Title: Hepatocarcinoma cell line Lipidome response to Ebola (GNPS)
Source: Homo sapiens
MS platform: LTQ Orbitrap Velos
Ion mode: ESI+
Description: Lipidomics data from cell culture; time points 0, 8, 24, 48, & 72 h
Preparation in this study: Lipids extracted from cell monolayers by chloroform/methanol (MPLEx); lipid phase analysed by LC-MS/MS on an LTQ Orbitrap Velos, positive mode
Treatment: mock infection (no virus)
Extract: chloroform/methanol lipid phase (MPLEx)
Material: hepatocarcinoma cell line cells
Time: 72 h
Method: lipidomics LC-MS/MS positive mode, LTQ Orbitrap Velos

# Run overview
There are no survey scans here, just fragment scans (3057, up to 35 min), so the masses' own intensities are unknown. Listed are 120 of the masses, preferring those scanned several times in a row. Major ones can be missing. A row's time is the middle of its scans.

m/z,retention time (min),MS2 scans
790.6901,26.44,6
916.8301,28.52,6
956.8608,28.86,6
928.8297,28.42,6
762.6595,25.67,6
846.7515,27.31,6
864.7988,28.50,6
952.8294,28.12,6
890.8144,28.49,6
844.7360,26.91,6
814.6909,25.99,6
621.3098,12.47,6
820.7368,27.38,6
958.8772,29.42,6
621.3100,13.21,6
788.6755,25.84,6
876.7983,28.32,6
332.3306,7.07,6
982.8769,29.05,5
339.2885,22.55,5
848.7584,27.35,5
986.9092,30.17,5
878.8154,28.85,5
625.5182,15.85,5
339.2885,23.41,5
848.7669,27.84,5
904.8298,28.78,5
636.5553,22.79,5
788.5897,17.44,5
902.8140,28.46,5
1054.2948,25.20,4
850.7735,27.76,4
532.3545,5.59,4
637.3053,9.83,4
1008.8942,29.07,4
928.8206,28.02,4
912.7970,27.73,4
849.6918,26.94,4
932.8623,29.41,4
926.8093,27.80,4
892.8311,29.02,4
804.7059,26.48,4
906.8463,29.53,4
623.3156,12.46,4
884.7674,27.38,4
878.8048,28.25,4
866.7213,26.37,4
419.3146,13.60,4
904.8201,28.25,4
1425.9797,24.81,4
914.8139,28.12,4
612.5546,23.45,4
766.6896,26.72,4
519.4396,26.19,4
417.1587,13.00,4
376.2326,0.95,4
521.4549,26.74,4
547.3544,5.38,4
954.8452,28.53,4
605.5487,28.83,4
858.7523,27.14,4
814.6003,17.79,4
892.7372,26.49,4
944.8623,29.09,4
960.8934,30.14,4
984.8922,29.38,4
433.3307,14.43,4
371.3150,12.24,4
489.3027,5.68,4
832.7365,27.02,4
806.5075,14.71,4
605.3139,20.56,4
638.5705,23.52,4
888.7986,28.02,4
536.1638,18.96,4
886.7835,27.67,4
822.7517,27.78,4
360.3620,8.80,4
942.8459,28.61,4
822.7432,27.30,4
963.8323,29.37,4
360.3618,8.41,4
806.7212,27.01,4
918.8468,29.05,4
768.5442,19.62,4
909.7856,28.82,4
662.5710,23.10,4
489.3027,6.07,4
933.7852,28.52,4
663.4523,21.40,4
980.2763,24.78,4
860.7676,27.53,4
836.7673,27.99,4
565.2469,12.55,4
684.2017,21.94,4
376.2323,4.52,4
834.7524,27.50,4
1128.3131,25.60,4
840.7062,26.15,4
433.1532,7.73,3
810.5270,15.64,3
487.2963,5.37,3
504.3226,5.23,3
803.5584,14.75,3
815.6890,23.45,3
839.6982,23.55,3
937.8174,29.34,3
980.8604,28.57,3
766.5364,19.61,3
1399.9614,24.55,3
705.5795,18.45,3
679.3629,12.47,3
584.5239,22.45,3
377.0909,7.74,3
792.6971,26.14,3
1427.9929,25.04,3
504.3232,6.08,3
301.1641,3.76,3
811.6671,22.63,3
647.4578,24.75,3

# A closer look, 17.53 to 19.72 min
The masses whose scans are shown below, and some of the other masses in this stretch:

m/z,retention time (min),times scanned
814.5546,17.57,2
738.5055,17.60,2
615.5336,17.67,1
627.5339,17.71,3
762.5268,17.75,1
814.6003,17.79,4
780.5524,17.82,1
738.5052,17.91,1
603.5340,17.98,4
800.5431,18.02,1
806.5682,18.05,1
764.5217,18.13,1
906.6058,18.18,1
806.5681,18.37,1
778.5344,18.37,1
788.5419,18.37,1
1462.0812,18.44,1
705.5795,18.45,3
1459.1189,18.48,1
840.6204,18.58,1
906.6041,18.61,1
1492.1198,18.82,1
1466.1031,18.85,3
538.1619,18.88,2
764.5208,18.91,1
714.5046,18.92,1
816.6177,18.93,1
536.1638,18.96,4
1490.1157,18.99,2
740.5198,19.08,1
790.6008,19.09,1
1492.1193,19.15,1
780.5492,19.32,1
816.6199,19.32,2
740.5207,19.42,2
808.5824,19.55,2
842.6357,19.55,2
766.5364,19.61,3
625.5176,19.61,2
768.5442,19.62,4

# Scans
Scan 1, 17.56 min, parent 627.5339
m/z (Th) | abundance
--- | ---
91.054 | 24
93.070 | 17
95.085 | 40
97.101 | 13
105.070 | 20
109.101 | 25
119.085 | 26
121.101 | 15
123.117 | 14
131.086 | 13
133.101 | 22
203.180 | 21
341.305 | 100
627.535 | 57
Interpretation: Best ion formula, uncertain: C41H71O4+.

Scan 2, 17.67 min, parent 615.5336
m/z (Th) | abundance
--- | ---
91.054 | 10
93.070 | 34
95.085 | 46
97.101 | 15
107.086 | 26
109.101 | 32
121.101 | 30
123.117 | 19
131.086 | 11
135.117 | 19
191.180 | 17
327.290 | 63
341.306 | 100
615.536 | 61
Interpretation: Fragments: 341.306 C21H41O3+, 327.290 C20H39O3+, 121.101 C9H13+, 109.101 C8H13+, 95.085 C7H11+, 93.070 C7H9+. Best ion formula, uncertain: C40H71O4+. Estimated probability 0.87. Likely class: Glycerolipids.

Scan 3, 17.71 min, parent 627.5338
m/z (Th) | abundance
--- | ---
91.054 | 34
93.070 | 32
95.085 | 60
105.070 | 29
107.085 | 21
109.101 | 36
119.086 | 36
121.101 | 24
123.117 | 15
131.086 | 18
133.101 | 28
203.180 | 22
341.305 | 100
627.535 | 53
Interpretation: Fragments: 341.305 C21H41O3+, 119.086 C9H11+, 109.101 C8H13+, 95.085 C7H11+. Best ion formula, uncertain: C41H71O4+.

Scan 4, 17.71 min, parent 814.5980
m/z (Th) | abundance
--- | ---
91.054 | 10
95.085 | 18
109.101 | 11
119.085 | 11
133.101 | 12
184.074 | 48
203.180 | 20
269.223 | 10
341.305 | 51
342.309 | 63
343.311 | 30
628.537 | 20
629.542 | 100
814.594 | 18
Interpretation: Fragments with one fitting formula: 133.101 C10H13+, 119.085 C9H11+, 109.101 C8H13+, 95.085 C7H11+, 91.054 C7H7+.

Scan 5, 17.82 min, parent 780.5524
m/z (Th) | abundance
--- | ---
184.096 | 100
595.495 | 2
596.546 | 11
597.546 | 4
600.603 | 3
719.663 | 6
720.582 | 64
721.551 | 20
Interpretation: Probably PC 36:5, C44H78NO8P, as [M+H]+. Estimated probability 0.83.

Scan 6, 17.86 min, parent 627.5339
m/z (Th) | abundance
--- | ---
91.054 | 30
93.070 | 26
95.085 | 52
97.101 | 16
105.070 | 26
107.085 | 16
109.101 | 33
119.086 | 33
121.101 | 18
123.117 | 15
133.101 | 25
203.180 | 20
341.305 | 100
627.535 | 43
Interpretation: Best ion formula, uncertain: C41H71O4+.

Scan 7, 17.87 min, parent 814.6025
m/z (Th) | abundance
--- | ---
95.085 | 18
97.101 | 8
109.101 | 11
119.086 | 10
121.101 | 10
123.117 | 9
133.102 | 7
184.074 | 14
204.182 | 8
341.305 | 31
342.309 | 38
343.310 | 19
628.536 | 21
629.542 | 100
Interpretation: Fragments with one fitting formula: 123.117 C9H15+, 121.101 C9H13+, 119.086 C9H11+, 109.101 C8H13+, 95.085 C7H11+.

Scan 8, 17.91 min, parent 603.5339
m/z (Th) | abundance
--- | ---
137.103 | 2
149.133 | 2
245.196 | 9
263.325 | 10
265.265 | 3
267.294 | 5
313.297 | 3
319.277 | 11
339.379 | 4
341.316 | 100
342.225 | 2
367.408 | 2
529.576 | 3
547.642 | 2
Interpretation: Composition C39H71O4+; not identified further. A better scan would help confirm this. Some main peaks are unassigned, so the spectrum may be mixed.

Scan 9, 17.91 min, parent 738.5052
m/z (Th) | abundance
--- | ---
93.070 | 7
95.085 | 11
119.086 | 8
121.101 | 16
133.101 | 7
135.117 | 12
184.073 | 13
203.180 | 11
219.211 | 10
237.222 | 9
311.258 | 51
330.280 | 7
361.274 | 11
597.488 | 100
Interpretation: Composition C41H73NO8P+; not identified further. Estimated probability 1.00. Likely class: Glycerophospholipids.

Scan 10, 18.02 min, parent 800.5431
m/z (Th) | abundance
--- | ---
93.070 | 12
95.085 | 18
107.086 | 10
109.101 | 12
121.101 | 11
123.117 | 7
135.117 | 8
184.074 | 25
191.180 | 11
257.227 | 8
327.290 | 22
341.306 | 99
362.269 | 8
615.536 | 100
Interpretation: Lipid: PS 37:3 (C43H78NO10P, [M+H]+).

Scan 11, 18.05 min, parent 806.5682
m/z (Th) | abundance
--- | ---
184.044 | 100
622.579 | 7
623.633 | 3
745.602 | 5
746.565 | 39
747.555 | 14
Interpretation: Best ion formula, uncertain: C46H81NO8P+. A better scan would help confirm this.

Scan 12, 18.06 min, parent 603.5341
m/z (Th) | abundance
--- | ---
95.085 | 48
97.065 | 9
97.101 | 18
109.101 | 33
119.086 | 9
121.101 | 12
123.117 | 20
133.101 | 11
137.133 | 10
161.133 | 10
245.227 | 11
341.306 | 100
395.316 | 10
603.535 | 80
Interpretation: Ion C39H71O4+, likely [M+H-H2O]+ of C39H72O5; structure open. Estimated probability 0.83. Likely class: Glycerolipids.

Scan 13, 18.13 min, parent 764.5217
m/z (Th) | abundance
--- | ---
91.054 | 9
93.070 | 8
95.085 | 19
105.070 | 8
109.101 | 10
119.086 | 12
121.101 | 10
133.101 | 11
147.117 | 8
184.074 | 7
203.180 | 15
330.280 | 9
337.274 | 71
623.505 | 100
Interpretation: Composition C43H75NO8P+; not identified further. Estimated probability 1.00. Likely class: Glycerophospholipids.

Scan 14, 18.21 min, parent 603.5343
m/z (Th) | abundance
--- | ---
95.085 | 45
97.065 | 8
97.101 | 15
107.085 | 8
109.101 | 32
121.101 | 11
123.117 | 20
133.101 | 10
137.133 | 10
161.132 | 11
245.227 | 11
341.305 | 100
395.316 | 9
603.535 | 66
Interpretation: Best ion formula, uncertain: C39H71O4+.

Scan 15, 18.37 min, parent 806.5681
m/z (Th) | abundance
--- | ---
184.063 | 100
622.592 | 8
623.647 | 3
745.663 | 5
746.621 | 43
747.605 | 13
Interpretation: Best ion formula, uncertain: C46H81NO8P+. A better scan would help confirm this.

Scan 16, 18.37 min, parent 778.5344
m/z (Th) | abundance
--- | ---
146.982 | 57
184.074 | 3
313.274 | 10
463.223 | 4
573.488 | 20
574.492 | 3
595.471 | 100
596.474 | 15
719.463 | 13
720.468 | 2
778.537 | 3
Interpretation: Best ion formula, uncertain: C42H78NNaO8P+. Estimated probability 0.51. Likely class: Glycerophospholipids.

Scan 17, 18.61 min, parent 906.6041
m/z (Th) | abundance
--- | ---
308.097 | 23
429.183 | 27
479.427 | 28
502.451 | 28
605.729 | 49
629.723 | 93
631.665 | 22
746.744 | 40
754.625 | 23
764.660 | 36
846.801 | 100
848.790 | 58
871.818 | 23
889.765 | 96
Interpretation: Best ion formula, uncertain: C47H89NO13P+. A better scan would help confirm this. Some main peaks are unassigned, so the spectrum may be mixed.

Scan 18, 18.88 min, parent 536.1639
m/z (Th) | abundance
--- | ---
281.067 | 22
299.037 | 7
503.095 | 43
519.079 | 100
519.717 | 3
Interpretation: Likely siloxane background ion. A better scan would help confirm this. Estimated probability 0.93.

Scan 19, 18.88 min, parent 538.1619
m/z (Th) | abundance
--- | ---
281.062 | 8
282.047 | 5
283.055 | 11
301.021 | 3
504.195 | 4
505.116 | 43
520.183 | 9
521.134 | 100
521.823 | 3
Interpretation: Assigned product ions: 521.134 C18H30BrN6O7+, 282.047 C9H8N5O6+. Formula only (level 4): ion C18H33BrN7O7+; adduct uncertain.

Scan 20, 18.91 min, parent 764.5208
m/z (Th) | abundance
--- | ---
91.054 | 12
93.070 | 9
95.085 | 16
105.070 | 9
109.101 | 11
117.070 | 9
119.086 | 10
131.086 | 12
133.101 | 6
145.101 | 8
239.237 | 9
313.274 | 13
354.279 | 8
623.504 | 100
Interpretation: Lipid: PE 38:6 (C43H74NO8P, [M+H]+).

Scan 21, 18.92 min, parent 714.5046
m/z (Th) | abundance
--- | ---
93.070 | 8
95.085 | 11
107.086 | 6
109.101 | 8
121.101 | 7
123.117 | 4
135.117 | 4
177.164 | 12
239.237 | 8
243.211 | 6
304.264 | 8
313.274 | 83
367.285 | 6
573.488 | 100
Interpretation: phosphatidylethanolamine; PE 34:3; C39H72NO8P; [M+H]+.

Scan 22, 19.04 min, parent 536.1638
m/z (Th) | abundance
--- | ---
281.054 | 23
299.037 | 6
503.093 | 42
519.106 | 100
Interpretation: Likely siloxane background ion. A better scan would help confirm this. Estimated probability 0.93.

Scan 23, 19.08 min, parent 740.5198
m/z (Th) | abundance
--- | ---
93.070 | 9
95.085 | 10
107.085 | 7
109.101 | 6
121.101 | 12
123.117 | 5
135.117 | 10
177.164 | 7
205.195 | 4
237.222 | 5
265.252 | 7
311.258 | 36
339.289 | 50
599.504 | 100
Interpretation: Assigned ions: 599.504 C39H67O4+, 339.289 C21H39O3+, 311.258 C19H35O3+, 135.117 C10H15+, 121.101 C9H13+, 95.085 C7H11+. Fragments are those of a phosphatidylethanolamine. Mass fits PE 36:4, C41H74NO8P, as [M+H]+.

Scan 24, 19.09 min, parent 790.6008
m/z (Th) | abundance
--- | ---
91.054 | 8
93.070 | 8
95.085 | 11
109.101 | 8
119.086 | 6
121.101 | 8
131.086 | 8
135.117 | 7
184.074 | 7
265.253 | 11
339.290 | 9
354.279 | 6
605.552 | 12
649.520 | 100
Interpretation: Fragments with one fitting formula: 131.086 C10H11+, 109.101 C8H13+, 95.085 C7H11+, 93.070 C7H9+, 91.054 C7H7+.

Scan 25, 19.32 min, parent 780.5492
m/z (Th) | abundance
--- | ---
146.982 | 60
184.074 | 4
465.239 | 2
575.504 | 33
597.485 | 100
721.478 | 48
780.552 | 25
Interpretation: Fragment formulas: 721.478 C39H71NaO8P+, 575.504 C37H67O4+, 146.982 C2H5NaO4P+. Ion C42H80NNaO8P+, likely [M+Na]+ of C42H80NO8P; structure open. Estimated probability 0.83. Likely class: Glycerophospholipids.

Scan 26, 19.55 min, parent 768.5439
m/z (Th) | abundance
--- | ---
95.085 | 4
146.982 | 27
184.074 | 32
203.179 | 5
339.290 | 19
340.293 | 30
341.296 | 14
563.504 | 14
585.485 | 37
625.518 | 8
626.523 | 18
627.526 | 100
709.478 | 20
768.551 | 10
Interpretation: Best ion formula, uncertain: C43H77NO8P+. What was isolated is the M+2 isotope of that ion. Estimated probability 0.64.

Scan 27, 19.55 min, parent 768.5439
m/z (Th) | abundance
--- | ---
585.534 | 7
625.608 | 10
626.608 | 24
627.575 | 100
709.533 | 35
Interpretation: Composition C43H77NO8P+; not identified further. What was isolated is the M+2 isotope of that ion.

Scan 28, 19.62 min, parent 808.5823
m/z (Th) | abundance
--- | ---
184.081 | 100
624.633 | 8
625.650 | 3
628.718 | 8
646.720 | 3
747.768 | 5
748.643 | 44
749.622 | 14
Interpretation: Best ion formula, uncertain: C46H83NO8P+. A better scan would help confirm this.

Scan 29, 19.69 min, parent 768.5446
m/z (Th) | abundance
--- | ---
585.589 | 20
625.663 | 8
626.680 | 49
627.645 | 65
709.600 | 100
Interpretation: Best ion formula, uncertain: C43H77NO8P+. What was isolated is the M+2 isotope of that ion.

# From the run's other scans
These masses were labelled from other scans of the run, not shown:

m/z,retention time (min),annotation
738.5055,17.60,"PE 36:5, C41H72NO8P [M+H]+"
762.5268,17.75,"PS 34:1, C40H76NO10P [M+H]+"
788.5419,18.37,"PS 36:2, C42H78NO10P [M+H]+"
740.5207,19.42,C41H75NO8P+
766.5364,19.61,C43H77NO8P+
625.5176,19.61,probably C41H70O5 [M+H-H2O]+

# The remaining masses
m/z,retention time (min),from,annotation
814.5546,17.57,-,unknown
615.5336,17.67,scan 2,tentatively C40H71O4+
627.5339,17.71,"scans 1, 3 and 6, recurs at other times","tentatively C41H71O4+ (perhaps background, or a peak's tail)"
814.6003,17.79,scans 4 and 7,unknown
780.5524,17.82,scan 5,"likely PC 36:5, C44H78NO8P [M+H]+"
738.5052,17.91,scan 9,C41H73NO8P+
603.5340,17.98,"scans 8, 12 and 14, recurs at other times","probably C39H72O5 [M+H-H2O]+ (perhaps background, or a peak's tail)"
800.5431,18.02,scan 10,"PS 37:3, C43H78NO10P [M+H]+"
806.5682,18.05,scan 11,tentatively C46H81NO8P+
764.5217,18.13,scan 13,C43H75NO8P+
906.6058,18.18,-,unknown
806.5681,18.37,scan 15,tentatively C46H81NO8P+
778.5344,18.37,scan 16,tentatively C42H78NNaO8P+
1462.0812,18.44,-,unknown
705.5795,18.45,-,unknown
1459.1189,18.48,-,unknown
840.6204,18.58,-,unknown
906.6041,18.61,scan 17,tentatively C47H89NO13P+ (the spectrum may be mixed)
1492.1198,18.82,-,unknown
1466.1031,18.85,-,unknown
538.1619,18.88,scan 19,C18H33BrN7O7+
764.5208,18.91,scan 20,"PE 38:6, C43H74NO8P [M+H]+"
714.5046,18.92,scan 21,"PE 34:3, C39H72NO8P [M+H]+"
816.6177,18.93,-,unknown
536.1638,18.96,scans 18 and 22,probably a siloxane background ion
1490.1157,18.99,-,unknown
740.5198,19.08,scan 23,"PE 36:4, C41H74NO8P [M+H]+"
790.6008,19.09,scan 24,unknown
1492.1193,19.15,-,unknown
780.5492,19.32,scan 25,probably C42H80NO8P [M+Na]+
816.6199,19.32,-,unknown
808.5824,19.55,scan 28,tentatively C46H83NO8P+
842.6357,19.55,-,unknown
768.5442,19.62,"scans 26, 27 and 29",perhaps an isotope peak of C43H77NO8P+